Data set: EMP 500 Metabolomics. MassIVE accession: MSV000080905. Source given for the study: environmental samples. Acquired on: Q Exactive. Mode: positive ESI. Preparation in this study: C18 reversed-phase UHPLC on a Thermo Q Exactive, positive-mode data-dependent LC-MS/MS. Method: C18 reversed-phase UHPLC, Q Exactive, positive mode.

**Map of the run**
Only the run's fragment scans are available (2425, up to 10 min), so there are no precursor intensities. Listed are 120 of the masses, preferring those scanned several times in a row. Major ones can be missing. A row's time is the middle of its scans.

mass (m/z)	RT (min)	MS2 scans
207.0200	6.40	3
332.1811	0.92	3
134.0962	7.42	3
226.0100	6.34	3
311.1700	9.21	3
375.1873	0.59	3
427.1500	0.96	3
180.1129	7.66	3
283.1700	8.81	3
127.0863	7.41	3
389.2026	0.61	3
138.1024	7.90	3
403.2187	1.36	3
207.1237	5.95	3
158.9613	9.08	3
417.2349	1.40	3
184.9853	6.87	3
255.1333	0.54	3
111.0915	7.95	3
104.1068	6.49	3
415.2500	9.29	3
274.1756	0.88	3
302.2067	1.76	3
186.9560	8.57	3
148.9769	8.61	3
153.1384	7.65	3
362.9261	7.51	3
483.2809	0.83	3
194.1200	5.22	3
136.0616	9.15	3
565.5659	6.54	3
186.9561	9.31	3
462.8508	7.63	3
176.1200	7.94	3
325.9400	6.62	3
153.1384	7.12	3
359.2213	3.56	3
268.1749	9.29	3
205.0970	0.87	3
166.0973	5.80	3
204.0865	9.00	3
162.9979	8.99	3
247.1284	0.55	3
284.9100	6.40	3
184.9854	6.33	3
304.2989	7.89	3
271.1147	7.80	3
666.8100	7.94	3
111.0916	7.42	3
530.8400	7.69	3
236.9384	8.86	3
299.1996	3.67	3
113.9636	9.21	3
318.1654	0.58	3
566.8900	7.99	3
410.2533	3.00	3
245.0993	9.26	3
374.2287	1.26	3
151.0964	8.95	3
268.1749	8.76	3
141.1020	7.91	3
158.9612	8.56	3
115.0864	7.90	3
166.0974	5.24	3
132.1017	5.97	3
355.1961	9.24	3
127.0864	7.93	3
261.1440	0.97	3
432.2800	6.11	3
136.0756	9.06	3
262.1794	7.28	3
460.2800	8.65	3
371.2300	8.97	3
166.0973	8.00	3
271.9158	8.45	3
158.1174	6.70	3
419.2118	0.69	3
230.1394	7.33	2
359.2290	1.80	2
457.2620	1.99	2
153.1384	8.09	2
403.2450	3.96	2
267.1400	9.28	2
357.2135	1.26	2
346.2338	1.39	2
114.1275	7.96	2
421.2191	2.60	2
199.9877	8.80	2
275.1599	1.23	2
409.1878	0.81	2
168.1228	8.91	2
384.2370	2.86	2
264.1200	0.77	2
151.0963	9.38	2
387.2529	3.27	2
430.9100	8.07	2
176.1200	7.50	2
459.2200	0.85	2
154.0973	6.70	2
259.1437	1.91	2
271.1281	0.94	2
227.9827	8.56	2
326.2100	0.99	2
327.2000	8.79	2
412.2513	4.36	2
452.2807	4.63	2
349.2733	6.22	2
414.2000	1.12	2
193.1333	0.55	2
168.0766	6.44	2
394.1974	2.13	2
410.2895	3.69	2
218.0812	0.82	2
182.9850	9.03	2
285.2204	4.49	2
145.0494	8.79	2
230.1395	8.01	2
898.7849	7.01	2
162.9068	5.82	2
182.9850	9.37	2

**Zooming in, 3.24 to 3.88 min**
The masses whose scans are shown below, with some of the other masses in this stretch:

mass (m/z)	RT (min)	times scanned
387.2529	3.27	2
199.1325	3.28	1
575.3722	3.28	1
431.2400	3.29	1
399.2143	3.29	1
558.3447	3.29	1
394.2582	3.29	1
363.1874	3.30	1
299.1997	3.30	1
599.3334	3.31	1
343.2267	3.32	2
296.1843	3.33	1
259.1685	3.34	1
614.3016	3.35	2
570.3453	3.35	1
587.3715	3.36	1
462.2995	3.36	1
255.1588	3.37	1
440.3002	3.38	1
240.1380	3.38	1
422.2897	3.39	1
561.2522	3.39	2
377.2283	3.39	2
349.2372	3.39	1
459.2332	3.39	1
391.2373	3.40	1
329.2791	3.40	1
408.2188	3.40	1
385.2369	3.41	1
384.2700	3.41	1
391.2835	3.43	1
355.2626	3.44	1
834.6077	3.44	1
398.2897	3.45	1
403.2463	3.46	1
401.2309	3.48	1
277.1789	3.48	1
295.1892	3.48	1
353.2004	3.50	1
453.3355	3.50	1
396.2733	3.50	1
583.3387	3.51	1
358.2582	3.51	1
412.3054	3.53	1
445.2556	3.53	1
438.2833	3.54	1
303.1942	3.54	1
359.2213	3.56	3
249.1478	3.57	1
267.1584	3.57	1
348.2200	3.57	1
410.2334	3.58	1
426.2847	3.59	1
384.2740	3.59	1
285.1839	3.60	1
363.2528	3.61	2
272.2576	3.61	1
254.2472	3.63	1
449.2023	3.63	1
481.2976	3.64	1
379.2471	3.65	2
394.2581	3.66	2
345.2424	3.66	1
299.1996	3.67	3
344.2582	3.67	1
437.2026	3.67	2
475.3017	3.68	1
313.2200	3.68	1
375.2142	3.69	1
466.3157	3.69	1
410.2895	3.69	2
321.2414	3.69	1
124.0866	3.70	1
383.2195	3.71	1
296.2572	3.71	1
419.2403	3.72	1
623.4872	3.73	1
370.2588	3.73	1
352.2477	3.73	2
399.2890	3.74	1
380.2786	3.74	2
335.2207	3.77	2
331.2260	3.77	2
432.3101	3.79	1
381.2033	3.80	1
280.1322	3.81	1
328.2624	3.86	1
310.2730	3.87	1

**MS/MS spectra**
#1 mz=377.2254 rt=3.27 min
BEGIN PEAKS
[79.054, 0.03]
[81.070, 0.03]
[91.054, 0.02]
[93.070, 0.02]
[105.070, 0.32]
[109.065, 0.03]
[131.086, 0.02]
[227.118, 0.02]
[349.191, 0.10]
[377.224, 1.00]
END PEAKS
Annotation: By mass alone: 131.086 C10H11+, 109.065 C7H9O+, 105.070 C8H9+, 93.070 C7H9+, 91.054 C7H7+, 81.070 C6H9+, 79.054 C6H7+. No confident formula. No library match.

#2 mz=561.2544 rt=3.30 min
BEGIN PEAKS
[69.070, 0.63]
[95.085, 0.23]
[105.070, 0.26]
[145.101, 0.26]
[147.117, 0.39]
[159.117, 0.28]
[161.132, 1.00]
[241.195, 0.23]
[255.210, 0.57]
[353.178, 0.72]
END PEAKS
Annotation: Ion formula probably C27H45O8S2+. (p = 0.74). Class: Steroids and steroid derivatives.
Assigned peaks:
m/z 353.178 C19H29O4S+
m/z 255.210 C19H27+
m/z 241.195 C18H25+
m/z 161.132 C12H17+
m/z 159.117 C12H15+
m/z 147.117 C11H15+
m/z 145.101 C11H13+
m/z 105.070 C8H9+
m/z 95.085 C7H11+
m/z 69.070 C5H9+

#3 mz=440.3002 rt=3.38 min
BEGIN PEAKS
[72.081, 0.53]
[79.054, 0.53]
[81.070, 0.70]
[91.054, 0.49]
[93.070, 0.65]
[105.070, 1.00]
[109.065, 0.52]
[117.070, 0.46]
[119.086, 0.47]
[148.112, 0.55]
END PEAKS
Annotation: The ion is C24H42NO6+. (p = 1.00).
Assigned peaks:
m/z 119.086 C9H11+
m/z 117.070 C9H9+
m/z 109.065 C7H9O+
m/z 105.070 C8H9+
m/z 93.070 C7H9+
m/z 91.054 C7H7+
m/z 81.070 C6H9+
m/z 79.054 C6H7+

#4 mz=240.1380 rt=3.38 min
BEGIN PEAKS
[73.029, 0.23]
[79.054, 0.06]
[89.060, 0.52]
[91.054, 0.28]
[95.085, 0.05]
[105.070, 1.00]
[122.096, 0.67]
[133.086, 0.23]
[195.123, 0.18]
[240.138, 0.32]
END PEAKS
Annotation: C16H18NO+; most likely C16H17NO as [M+H]+. No structure assigned. (p = 0.82).
Assigned peaks:
m/z 240.138 C16H18NO+ precursor
m/z 122.096 C8H12N+
m/z 105.070 C8H9+
m/z 95.085 C7H11+
m/z 91.054 C7H7+
m/z 79.054 C6H7+
Possible structures for C16H17NO [M+H]+ (probability):
2-phenyl-N-(2-phenylethyl)acetamide, O=C(Cc1ccccc1)NCCc1ccccc1 (0.10)
something else (0.90)

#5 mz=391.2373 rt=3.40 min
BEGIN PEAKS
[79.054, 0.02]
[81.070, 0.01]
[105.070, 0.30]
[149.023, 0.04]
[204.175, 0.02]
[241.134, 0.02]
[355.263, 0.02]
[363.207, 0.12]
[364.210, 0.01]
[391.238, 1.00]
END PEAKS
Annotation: Ion formula probably C25H31N2O2+. (p = 0.52).
Assigned peaks:
m/z 391.238 C25H31N2O2+ precursor
m/z 363.207 C23H27N2O2+ (loss of C2H4)
m/z 241.134 C15H17N2O+
m/z 204.175 C14H22N+
m/z 105.070 C8H9+
m/z 81.070 C6H9+
m/z 79.054 C6H7+

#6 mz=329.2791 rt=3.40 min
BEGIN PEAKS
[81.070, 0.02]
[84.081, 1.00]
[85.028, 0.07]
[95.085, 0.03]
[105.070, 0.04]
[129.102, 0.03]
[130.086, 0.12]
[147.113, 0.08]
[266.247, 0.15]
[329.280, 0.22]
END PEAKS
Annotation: Formula C18H36N2O3, ion [M+H]+. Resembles Lauroyl Lysine (C(CCCCCCCCC)CC(=O)NCCCCC(N)C(=O)O) but not peak for peak; possibly an isomer. The spectrum does not separate it from Lys-C12:0. Belongs to Carboxylic acids and derivatives.
Assigned peaks:
m/z 329.280 C18H37N2O3+ precursor
m/z 266.247 C17H32NO+ (loss of CH5NO2)
m/z 147.113 C6H15N2O2+
m/z 130.086 C6H12NO2+
m/z 129.102 C6H13N2O+
m/z 84.081 C5H10N+

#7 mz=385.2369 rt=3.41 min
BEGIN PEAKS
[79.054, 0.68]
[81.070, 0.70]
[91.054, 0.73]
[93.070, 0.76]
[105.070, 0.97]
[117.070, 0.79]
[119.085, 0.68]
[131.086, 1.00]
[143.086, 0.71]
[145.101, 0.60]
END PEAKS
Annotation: The ion is C24H33O4+. (p = 1.00).
Assigned peaks:
m/z 145.101 C11H13+
m/z 143.086 C11H11+
m/z 131.086 C10H11+
m/z 119.085 C9H11+
m/z 117.070 C9H9+
m/z 105.070 C8H9+
m/z 93.070 C7H9+
m/z 91.054 C7H7+
m/z 81.070 C6H9+
m/z 79.054 C6H7+

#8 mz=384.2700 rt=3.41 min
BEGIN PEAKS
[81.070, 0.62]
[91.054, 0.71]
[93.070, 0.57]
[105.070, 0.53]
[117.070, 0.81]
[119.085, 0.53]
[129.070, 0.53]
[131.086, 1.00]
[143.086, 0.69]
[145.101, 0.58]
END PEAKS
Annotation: By mass alone: 145.101 C11H13+, 143.086 C11H11+, 131.086 C10H11+, 129.070 C10H9+, 119.085 C9H11+, 117.070 C9H9+, 105.070 C8H9+, 93.070 C7H9+, 91.054 C7H7+, 81.070 C6H9+. No confident formula. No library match.

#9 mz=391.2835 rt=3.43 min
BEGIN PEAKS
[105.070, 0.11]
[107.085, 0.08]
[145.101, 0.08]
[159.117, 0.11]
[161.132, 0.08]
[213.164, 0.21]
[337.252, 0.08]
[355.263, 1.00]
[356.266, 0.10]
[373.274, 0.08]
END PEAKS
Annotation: C24H40O5, seen as [M+H-H2O]+. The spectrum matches cholic acid, CC(CCC(=O)O)C1CCC2C3C(O)CC4CC(O)CCC4(C)C3CC(O)C12C (MSI level 2). Alternative with the same formula: 1beta,3alpha,7alpha-Trihydroxy-5beta-cholan-24-oic Acid (CC(CCC(=O)O)C1CCC2C3C(O)CC4CC(O)CC(O)C4(C)C3CCC12C). Belongs to Lipids and lipid-like molecules > Steroids and steroid derivatives.
Assigned peaks:
m/z 355.263 C24H35O2+ (loss of 2 H2O)
m/z 337.252 C24H33O+ (loss of 3 H2O)
m/z 213.164 C16H21+
m/z 161.132 C12H17+
m/z 159.117 C12H15+
m/z 145.101 C11H13+
m/z 107.085 C8H11+
m/z 105.070 C8H9+

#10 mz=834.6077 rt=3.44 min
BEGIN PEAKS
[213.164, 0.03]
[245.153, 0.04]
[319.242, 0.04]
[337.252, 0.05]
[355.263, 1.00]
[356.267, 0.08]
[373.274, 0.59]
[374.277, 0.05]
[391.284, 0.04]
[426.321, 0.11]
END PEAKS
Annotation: Elutes with scan 9, and the two masses fit one molecule, C24H40O5, as [M+H-H2O]+ there and [2M+NH4]+ here. So this ion is probably C48H84NO10+.
Assigned peaks:
m/z 426.321 C24H44NO5+
m/z 373.274 C24H37O3+
m/z 355.263 C24H35O2+
m/z 337.252 C24H33O+

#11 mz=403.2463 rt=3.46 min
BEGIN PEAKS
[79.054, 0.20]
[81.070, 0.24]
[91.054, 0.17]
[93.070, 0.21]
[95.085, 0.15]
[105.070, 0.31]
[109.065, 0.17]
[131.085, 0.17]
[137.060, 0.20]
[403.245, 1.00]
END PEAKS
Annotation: Tentative: Gamabufotalin (C24H34O5, [M+H]+), CC12CCC(O)CC1CCC1C2C(O)CC2(C)C(c3ccc(=O)oc3)CCC12O, or a close isomer. Belongs to Steroids and steroid derivatives.
Assigned peaks:
m/z 403.245 C24H35O5+ precursor
m/z 131.085 C10H11+
m/z 105.070 C8H9+
m/z 95.085 C7H11+
m/z 93.070 C7H9+
m/z 91.054 C7H7+
m/z 81.070 C6H9+
m/z 79.054 C6H7+

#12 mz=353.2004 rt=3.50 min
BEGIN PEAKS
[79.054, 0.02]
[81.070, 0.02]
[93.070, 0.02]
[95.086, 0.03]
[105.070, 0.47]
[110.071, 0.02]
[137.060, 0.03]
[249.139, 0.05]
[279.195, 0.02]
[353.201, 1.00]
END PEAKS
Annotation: By mass alone: 105.070 C8H9+, 95.086 C7H11+, 81.070 C6H9+, 79.054 C6H7+. Formula candidates: C25H25N2+, score 0.42; C17H29N4O2S+, score 0.25. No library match.

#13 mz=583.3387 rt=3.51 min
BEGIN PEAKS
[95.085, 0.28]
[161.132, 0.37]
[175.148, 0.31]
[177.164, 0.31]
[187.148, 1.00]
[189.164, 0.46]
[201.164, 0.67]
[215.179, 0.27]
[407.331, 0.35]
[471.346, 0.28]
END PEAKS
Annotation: Formula candidates: C31H52O8P+, score 0.51. If right, neutral C31H51O8P, [M+H]+. Assuming C31H52O8P+: fragment formulas: 471.346 C30H47O4+, 407.331 C29H43O+, 215.179 C16H23+, 201.164 C15H21+, 189.164 C14H21+, 187.148 C14H19+, 177.164 C13H21+, 175.148 C13H19+, 161.132 C12H17+, 95.085 C7H11+. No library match.

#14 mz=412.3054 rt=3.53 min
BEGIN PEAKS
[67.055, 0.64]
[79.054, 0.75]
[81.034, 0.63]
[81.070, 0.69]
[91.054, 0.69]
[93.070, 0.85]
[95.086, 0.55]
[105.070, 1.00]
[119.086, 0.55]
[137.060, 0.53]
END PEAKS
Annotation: The ion is C23H42NO5+. (p = 1.00).
Assigned peaks:
m/z 137.060 C8H9O2+
m/z 119.086 C9H11+
m/z 105.070 C8H9+
m/z 95.086 C7H11+
m/z 93.070 C7H9+
m/z 91.054 C7H7+
m/z 81.070 C6H9+
m/z 81.034 C5H5O+
m/z 79.054 C6H7+
m/z 67.055 C5H7+

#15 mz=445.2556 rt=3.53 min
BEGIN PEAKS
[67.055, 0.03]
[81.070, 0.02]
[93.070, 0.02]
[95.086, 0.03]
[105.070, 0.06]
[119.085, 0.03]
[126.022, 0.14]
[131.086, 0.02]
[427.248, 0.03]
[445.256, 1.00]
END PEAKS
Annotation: By mass alone: 131.086 C10H11+, 119.085 C9H11+, 105.070 C8H9+, 95.086 C7H11+, 93.070 C7H9+, 81.070 C6H9+, 67.055 C5H7+. No confident formula. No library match.

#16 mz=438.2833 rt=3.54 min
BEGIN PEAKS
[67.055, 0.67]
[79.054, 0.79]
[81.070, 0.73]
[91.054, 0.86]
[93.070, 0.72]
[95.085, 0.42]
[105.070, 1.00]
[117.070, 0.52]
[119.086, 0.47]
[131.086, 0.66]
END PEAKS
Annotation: The ion is C24H40NO6+. (p = 1.00).
Assigned peaks:
m/z 131.086 C10H11+
m/z 119.086 C9H11+
m/z 117.070 C9H9+
m/z 105.070 C8H9+
m/z 95.085 C7H11+
m/z 93.070 C7H9+
m/z 91.054 C7H7+
m/z 81.070 C6H9+
m/z 79.054 C6H7+
m/z 67.055 C5H7+

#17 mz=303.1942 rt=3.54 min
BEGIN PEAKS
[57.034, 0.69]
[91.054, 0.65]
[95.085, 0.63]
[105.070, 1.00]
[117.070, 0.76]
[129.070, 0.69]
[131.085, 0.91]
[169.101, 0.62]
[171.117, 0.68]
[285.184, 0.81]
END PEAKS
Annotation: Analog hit: PGB1 | CCCCCC(O)C=CC1=C(CCCCCCC(=O)O)C(=O)CC1 | [M+H-H2O]+ | delta -16.0313 | -CH4. That gives C19H27O3+. Treat the relationship as a lead only.
Assigned peaks:
m/z 285.184 C19H25O2+ (loss of H2O)
m/z 171.117 C13H15+
m/z 169.101 C13H13+
m/z 131.085 C10H11+
m/z 129.070 C10H9+
m/z 117.070 C9H9+
m/z 105.070 C8H9+
m/z 95.085 C7H11+
m/z 91.054 C7H7+

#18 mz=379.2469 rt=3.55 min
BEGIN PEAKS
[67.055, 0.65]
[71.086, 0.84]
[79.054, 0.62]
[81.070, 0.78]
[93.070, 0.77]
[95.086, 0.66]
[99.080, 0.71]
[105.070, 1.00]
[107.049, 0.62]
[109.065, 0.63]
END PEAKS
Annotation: C22H35O5+; most likely C22H34O5 as [M+H]+. No structure assigned. (p = 0.81). Class: Fatty Acyls.
Assigned peaks:
m/z 109.065 C7H9O+
m/z 107.049 C7H7O+
m/z 105.070 C8H9+
m/z 99.080 C6H11O+
m/z 95.086 C7H11+
m/z 93.070 C7H9+
m/z 81.070 C6H9+
m/z 79.054 C6H7+
m/z 71.086 C5H11+
m/z 67.055 C5H7+

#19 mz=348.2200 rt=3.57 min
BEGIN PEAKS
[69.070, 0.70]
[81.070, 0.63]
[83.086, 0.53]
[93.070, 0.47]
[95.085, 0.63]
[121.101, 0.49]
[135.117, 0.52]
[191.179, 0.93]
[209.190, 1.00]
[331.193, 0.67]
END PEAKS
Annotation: The ion is C17H34NO4S+. (p = 0.99).
Assigned peaks:
m/z 331.193 C17H31O4S+ (loss of NH3)
m/z 209.190 C14H25O+
m/z 191.179 C14H23+
m/z 135.117 C10H15+
m/z 121.101 C9H13+
m/z 95.085 C7H11+
m/z 93.070 C7H9+
m/z 83.086 C6H11+
m/z 81.070 C6H9+
m/z 69.070 C5H9+

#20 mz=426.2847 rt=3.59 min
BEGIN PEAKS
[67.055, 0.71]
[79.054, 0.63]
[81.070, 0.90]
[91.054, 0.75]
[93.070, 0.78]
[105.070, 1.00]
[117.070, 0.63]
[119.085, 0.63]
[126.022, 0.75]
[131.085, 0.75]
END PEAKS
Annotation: The ion is C23H40NO6+. (p = 1.00).
Assigned peaks:
m/z 131.085 C10H11+
m/z 119.085 C9H11+
m/z 117.070 C9H9+
m/z 105.070 C8H9+
m/z 93.070 C7H9+
m/z 91.054 C7H7+
m/z 81.070 C6H9+
m/z 79.054 C6H7+
m/z 67.055 C5H7+

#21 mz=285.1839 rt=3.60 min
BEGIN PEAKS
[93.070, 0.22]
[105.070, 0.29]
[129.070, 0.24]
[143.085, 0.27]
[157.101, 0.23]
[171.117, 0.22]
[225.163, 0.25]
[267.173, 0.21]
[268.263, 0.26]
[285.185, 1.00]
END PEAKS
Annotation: The ion is C19H25O2+. (p = 1.00).
Assigned peaks:
m/z 285.185 C19H25O2+ precursor
m/z 267.173 C19H23O+ (loss of H2O)
m/z 225.163 C17H21+ (loss of C2H4O2)
m/z 171.117 C13H15+
m/z 157.101 C12H13+
m/z 143.085 C11H11+
m/z 129.070 C10H9+
m/z 105.070 C8H9+
m/z 93.070 C7H9+

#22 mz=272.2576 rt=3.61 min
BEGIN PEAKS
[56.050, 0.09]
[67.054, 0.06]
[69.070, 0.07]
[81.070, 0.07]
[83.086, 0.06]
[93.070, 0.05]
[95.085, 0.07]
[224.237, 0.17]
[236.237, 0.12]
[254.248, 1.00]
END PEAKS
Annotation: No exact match. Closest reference: SPB 17:1;O2 ([M+H]+ 286.2741), shifted by -14.0157 (-CH2). Likely C16H33NO2, observed as [M+H]+. Probably one CH2 fewer (demethylated form or lower homolog); the site is not known. The formula is firmer than the structure.
Assigned peaks:
m/z 254.248 C16H32NO+ (loss of H2O)
m/z 236.237 C16H30N+ (loss of 2 H2O)
m/z 224.237 C15H30N+ (loss of CH4O2)
m/z 95.085 C7H11+
m/z 93.070 C7H9+
m/z 83.086 C6H11+
m/z 81.070 C6H9+
m/z 69.070 C5H9+
m/z 67.054 C5H7+
m/z 56.050 C3H6N+

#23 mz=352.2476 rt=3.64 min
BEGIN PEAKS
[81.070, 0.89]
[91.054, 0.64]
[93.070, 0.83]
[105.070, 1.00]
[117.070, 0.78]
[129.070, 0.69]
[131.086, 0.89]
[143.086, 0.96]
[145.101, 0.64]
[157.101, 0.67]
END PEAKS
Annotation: C20H34NO4+; most likely C20H30O4 as [M+NH4]+. No structure assigned. (p = 0.89).
Assigned peaks:
m/z 157.101 C12H13+
m/z 145.101 C11H13+
m/z 143.086 C11H11+
m/z 131.086 C10H11+
m/z 129.070 C10H9+
m/z 117.070 C9H9+
m/z 105.070 C8H9+
m/z 93.070 C7H9+
m/z 91.054 C7H7+
m/z 81.070 C6H9+

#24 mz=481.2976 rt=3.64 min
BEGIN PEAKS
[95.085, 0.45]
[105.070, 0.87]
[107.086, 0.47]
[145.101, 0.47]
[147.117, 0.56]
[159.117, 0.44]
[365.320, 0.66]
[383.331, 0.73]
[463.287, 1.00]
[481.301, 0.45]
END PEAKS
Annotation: Precursor ion composition C27H45O5S+; no structure assigned.
Assigned peaks:
m/z 481.301 C27H45O5S+ precursor
m/z 463.287 C27H43O4S+ (loss of H2O)
m/z 383.331 C27H43O+ (loss of H2O4S)
m/z 159.117 C12H15+
m/z 147.117 C11H15+
m/z 145.101 C11H13+
m/z 107.086 C8H11+
m/z 105.070 C8H9+
m/z 95.085 C7H11+

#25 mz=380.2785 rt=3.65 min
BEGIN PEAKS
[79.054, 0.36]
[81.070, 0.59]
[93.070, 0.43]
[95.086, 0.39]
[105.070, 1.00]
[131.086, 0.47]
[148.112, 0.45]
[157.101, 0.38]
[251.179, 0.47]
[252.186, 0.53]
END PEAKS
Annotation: The ion is C22H38NO4+. (p = 1.00).
Assigned peaks:
m/z 251.179 C19H23+
m/z 157.101 C12H13+
m/z 131.086 C10H11+
m/z 105.070 C8H9+
m/z 95.086 C7H11+
m/z 93.070 C7H9+
m/z 81.070 C6H9+
m/z 79.054 C6H7+

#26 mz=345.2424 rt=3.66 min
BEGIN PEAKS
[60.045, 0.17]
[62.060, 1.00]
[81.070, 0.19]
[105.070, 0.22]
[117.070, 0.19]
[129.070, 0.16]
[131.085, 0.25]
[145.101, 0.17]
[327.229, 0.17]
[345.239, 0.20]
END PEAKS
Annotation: The ion is C22H33O3+. (p = 0.97).
Assigned peaks:
m/z 345.239 C22H33O3+ precursor
m/z 145.101 C11H13+
m/z 131.085 C10H11+
m/z 129.070 C10H9+
m/z 117.070 C9H9+
m/z 105.070 C8H9+
m/z 81.070 C6H9+

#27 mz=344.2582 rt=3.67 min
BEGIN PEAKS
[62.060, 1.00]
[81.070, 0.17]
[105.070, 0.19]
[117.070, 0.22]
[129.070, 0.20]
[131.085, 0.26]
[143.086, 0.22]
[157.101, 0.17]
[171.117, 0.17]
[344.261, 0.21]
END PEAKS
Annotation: Fragments are those of a N-acylethanolamine. Mass fits NAE 20:6, C22H33NO2, as [M+H]+.
Assigned peaks:
m/z 344.261 C22H34NO2+ precursor
m/z 171.117 C13H15+
m/z 157.101 C12H13+
m/z 143.086 C11H11+
m/z 131.085 C10H11+
m/z 129.070 C10H9+
m/z 117.070 C9H9+
m/z 105.070 C8H9+
m/z 81.070 C6H9+
m/z 62.060 C2H8NO+

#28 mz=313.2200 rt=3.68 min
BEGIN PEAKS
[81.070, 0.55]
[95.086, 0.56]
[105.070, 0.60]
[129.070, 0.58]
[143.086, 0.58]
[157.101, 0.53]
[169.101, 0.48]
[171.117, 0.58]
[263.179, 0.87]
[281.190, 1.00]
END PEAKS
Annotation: By mass alone: 105.070 C8H9+, 95.086 C7H11+, 81.070 C6H9+. No confident formula. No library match.

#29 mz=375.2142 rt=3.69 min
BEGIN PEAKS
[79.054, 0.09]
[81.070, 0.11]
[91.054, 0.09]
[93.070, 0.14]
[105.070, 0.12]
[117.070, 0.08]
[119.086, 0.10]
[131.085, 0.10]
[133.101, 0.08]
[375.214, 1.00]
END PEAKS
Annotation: The ion is C22H31O5+. (p = 1.00).
Assigned peaks:
m/z 375.214 C22H31O5+ precursor
m/z 133.101 C10H13+
m/z 131.085 C10H11+
m/z 119.086 C9H11+
m/z 117.070 C9H9+
m/z 105.070 C8H9+
m/z 93.070 C7H9+
m/z 91.054 C7H7+
m/z 81.070 C6H9+
m/z 79.054 C6H7+

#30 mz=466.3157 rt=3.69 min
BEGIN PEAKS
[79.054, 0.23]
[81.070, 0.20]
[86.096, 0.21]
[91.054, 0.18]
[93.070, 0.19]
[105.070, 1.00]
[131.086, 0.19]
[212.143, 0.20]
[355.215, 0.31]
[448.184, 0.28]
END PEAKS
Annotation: The ion is C26H44NO6+. (p = 0.96).
Assigned peaks:
m/z 212.143 C15H18N+
m/z 131.086 C10H11+
m/z 105.070 C8H9+
m/z 93.070 C7H9+
m/z 91.054 C7H7+
m/z 86.096 C5H12N+
m/z 81.070 C6H9+
m/z 79.054 C6H7+

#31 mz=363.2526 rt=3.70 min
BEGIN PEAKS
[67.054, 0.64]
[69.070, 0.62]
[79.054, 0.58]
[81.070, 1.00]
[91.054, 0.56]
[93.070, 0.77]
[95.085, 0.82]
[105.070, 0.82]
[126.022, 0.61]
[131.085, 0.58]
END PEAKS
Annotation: The ion is C22H35O4+. (p = 1.00).
Assigned peaks:
m/z 131.085 C10H11+
m/z 105.070 C8H9+
m/z 95.085 C7H11+
m/z 93.070 C7H9+
m/z 91.054 C7H7+
m/z 81.070 C6H9+
m/z 79.054 C6H7+
m/z 69.070 C5H9+
m/z 67.054 C5H7+

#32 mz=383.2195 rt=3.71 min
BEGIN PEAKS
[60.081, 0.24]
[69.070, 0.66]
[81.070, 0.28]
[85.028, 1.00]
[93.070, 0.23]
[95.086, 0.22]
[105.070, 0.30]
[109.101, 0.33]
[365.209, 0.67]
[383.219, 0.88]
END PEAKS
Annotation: Mass differences fit H2O to 365.209. By mass alone: 109.101 C8H13+, 105.070 C8H9+, 95.086 C7H11+, 93.070 C7H9+, 85.028 C4H5O2+, 81.070 C6H9+, 69.070 C5H9+, 60.081 C3H10N+. No confident formula. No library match.

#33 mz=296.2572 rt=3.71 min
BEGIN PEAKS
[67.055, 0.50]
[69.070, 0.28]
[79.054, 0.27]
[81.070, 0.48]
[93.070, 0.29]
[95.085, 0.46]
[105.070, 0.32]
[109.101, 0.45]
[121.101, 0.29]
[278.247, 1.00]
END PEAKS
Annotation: The ion is C18H34NO2+. (p = 1.00).
Assigned peaks:
m/z 278.247 C18H32NO+ (loss of H2O)
m/z 121.101 C9H13+
m/z 109.101 C8H13+
m/z 105.070 C8H9+
m/z 95.085 C7H11+
m/z 93.070 C7H9+
m/z 81.070 C6H9+
m/z 79.054 C6H7+
m/z 69.070 C5H9+
m/z 67.055 C5H7+

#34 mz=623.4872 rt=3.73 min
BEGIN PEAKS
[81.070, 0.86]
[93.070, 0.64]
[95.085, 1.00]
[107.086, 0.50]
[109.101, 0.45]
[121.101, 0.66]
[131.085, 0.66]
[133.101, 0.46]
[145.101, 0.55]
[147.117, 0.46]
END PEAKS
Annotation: C37H67O7+; most likely C37H66O7 as [M+H]+. No structure assigned. (p = 0.75).
Assigned peaks:
m/z 147.117 C11H15+
m/z 145.101 C11H13+
m/z 133.101 C10H13+
m/z 131.085 C10H11+
m/z 121.101 C9H13+
m/z 109.101 C8H13+
m/z 107.086 C8H11+
m/z 95.085 C7H11+
m/z 93.070 C7H9+
m/z 81.070 C6H9+
Possible structures for C37H66O7 [M+H]+ (probability):
Bullatacin, CCCCCCCCCCC(O)C1CCC(C2CCC(C(O)CCCCCCCCCCC(O)CC3=CC(C)OC3=O)O2)O1 (0.08)
CCCCCCCCCCCC(O)C1CCC(C(O)CCC(O)C2CCC(CCCCCCCCC3=CC(C)OC3=O)O2)O1 (0.06)
Squamostatin-D, CCCCCCCCCCC(O)C1CCC(C(O)CCC(O)C2CCC(CCCCCCCCCC3=CC(C)OC3=O)O2)O1 (0.06)
CCCCCCCCCCC(O)C1CCC(C2CC(O)C(C(O)CCCCCCCCCCCCC3=CC(C)OC3=O)O2)O1 (0.05)
Bullatacinone, CCCCCCCCCCC(O)C1CCC(C2CCC(C(O)CCCCCCCCCCC3CC(CC(C)=O)C(=O)O3)O2)O1 (0.05)
something else (0.70)

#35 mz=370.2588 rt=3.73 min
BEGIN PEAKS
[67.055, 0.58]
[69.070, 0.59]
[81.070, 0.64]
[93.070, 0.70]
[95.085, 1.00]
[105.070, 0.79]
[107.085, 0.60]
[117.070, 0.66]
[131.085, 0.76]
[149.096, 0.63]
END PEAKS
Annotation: The ion is C20H36NO5+. (p = 1.00).
Assigned peaks:
m/z 149.096 C10H13O+
m/z 131.085 C10H11+
m/z 117.070 C9H9+
m/z 107.085 C8H11+
m/z 105.070 C8H9+
m/z 95.085 C7H11+
m/z 93.070 C7H9+
m/z 81.070 C6H9+
m/z 69.070 C5H9+
m/z 67.055 C5H7+

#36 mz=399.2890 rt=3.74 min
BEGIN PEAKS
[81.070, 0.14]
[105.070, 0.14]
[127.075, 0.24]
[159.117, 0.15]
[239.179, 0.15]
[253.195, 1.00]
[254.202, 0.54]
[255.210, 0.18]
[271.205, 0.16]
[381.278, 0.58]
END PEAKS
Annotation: C26H39O3+; most likely C26H42O5 as [M+H-2H2O]+. No structure assigned. (p = 0.76). Class: Steroids and steroid derivatives.
Assigned peaks:
m/z 381.278 C26H37O2+ (loss of H2O)
m/z 271.205 C19H27O+
m/z 255.210 C19H27+
m/z 254.202 C19H26+•
m/z 253.195 C19H25+
m/z 239.179 C18H23+
m/z 159.117 C12H15+
m/z 127.075 C7H11O2+
m/z 105.070 C8H9+
m/z 81.070 C6H9+

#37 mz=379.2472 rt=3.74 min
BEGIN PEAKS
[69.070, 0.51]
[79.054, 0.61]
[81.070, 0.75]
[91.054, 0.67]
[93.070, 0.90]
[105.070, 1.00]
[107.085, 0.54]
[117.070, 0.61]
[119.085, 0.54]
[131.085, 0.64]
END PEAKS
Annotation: C22H35O5+; most likely C22H34O5 as [M+H]+. No structure assigned. (p = 0.81). Class: Fatty Acyls.
Assigned peaks:
m/z 131.085 C10H11+
m/z 119.085 C9H11+
m/z 117.070 C9H9+
m/z 107.085 C8H11+
m/z 105.070 C8H9+
m/z 93.070 C7H9+
m/z 91.054 C7H7+
m/z 81.070 C6H9+
m/z 79.054 C6H7+
m/z 69.070 C5H9+

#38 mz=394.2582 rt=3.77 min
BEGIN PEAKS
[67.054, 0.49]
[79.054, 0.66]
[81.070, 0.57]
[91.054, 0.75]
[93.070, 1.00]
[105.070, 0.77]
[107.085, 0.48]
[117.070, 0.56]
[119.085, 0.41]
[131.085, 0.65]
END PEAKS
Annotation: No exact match. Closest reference: 2(3H)-Furanone, 5-[4-[1-(acetyloxy)-4-oxo-5-[(2Z)-2-penten-1-yl]-2-cyclopenten-1-yl]butyl]dihydro-, CCC=CCC1C(=O)C=CC1(CCCCC1CCC(=O)O1)OC(C)=O ([M+NH4]+ 366.2275), shifted by +28.0313 (+C2H4). Ion C22H36NO5+, neutral C22H32O5. The link is tentative.
Assigned peaks:
m/z 131.085 C10H11+
m/z 119.085 C9H11+
m/z 117.070 C9H9+
m/z 107.085 C8H11+
m/z 105.070 C8H9+
m/z 93.070 C7H9+
m/z 91.054 C7H7+
m/z 81.070 C6H9+
m/z 79.054 C6H7+
m/z 67.054 C5H7+

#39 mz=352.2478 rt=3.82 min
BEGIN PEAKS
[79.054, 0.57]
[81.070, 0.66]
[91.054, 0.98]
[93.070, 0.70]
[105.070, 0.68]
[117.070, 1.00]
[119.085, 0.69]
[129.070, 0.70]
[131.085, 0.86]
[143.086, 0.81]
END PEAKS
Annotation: C20H34NO4+; most likely C20H30O4 as [M+NH4]+. No structure assigned. (p = 0.97).
Assigned peaks:
m/z 143.086 C11H11+
m/z 131.085 C10H11+
m/z 129.070 C10H9+
m/z 119.085 C9H11+
m/z 117.070 C9H9+
m/z 105.070 C8H9+
m/z 93.070 C7H9+
m/z 91.054 C7H7+
m/z 81.070 C6H9+
m/z 79.054 C6H7+

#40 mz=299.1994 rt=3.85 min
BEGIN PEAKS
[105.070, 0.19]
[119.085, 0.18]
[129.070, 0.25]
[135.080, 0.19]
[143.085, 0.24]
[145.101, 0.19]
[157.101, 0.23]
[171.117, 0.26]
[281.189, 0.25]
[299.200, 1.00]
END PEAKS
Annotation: The ion is C20H27O2+. (p = 1.00).
Assigned peaks:
m/z 299.200 C20H27O2+ precursor
m/z 281.189 C20H25O+ (loss of H2O)
m/z 171.117 C13H15+
m/z 157.101 C12H13+
m/z 145.101 C11H13+
m/z 143.085 C11H11+
m/z 135.080 C9H11O+
m/z 129.070 C10H9+
m/z 119.085 C9H11+
m/z 105.070 C8H9+

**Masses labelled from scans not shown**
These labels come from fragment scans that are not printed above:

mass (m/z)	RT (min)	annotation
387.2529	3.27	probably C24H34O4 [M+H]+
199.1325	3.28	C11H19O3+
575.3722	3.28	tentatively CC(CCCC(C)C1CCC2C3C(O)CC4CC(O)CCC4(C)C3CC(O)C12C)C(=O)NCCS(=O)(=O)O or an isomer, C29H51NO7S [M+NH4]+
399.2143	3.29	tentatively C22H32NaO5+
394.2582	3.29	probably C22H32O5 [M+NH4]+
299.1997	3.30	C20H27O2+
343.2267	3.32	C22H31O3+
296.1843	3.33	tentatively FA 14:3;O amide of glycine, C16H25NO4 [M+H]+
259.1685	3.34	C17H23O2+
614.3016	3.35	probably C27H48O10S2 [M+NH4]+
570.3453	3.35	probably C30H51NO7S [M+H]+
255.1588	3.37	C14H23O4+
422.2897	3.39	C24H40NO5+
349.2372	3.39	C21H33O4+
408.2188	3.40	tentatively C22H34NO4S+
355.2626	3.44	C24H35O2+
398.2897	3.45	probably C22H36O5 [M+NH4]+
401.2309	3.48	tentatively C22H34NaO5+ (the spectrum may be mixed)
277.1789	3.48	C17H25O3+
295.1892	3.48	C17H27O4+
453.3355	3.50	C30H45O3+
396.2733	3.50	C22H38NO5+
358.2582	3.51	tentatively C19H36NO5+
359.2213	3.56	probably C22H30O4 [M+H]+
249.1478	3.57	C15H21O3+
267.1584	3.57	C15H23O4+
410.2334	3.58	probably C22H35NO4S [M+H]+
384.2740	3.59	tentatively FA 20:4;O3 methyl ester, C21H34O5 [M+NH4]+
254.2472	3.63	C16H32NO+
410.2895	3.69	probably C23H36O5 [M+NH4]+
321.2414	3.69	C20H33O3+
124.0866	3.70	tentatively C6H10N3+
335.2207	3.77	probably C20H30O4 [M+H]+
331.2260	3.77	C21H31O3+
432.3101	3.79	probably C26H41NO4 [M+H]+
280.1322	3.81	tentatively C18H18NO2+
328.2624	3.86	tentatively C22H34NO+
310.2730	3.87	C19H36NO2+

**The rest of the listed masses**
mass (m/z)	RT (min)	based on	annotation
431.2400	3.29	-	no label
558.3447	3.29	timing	probably [M+H]+ of the molecule that gives 575.3722 (C29H51NO7S)
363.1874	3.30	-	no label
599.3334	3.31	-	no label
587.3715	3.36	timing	probably [M+NH4]+ of the molecule that gives 570.3453 (C30H51NO7S)
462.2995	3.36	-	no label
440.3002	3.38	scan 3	C24H42NO6+
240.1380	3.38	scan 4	probably C16H17NO [M+H]+
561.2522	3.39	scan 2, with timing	probably [M+H-2H2O]+ of the molecule that gives 614.3016 (C27H48O10S2)
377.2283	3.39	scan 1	no label
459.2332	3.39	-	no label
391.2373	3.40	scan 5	tentatively C25H31N2O2+
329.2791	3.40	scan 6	tentatively Lauroyl Lysine or an isomer, C18H36N2O3 [M+H]+
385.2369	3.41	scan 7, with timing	probably [M+H-H2O]+ of the molecule that gives 403.2463 (tentatively Gamabufotalin or an isomer)
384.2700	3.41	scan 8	no label
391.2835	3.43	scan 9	putatively cholic acid or an isomer, C24H40O5 [M+H-H2O]+
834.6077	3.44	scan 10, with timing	probably [2M+NH4]+ of the molecule that gives 391.2835 (putatively cholic acid or an isomer)
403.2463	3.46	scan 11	tentatively Gamabufotalin or an isomer, C24H34O5 [M+H]+
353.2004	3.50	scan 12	no label
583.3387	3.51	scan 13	no label
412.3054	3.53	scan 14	C23H42NO5+
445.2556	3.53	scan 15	no label
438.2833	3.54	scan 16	C24H40NO6+
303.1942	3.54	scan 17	C19H27O3+
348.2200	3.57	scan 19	C17H34NO4S+
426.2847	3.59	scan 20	C23H40NO6+
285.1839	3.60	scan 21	C19H25O2+
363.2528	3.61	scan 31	C22H35O4+
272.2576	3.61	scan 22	probably C16H33NO2 [M+H]+
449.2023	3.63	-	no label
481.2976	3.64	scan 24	C27H45O5S+
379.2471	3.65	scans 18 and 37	probably C22H34O5 [M+H]+
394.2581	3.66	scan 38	probably C22H32O5 [M+NH4]+
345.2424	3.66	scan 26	C22H33O3+
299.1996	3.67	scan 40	C20H27O2+
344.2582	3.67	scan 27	NAE 20:6, C22H33NO2 [M+H]+
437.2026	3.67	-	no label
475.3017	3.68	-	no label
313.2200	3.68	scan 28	no label
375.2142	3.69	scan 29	C22H31O5+
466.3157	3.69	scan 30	C26H44NO6+
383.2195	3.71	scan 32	no label
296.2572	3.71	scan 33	C18H34NO2+
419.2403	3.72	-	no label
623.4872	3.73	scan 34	probably C37H66O7 [M+H]+
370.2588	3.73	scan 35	C20H36NO5+
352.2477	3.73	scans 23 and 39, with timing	probably [M+NH4]+ of the molecule that gives 335.2207 (C20H30O4)
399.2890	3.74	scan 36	probably C26H42O5 [M+H-2H2O]+
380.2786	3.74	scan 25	C22H38NO4+
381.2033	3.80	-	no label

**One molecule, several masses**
- At 3.28 min, 2 masses probably come from one molecule, tentatively CC(CCCC(C)C1CCC2C3C(O)CC4CC(O)CCC4(C)C3CC(O)C12C)C(=O)NCCS(=O)(=O)O or an isomer (C29H51NO7S): 575.3722 [M+NH4]+ and 558.3447 [M+H]+.
- At 3.35 min, 2 masses probably come from one molecule, C27H48O10S2: 614.3016 [M+NH4]+ and 561.2522 [M+H-2H2O]+.
- At 3.35 min, 2 masses probably come from one molecule, C30H51NO7S: 570.3453 [M+H]+ and 587.3715 [M+NH4]+.
- At 3.43 min, 2 masses probably come from one molecule, putatively cholic acid or an isomer (C24H40O5): 391.2835 [M+H-H2O]+ and 834.6077 [2M+NH4]+.
- At 3.46 min, 2 masses probably come from one molecule, tentatively Gamabufotalin or an isomer (C24H34O5): 403.2463 [M+H]+ and 385.2369 [M+H-H2O]+.
- At 3.77 min, 2 masses probably come from one molecule, C20H30O4: 335.2207 [M+H]+ and 352.2477 [M+NH4]+.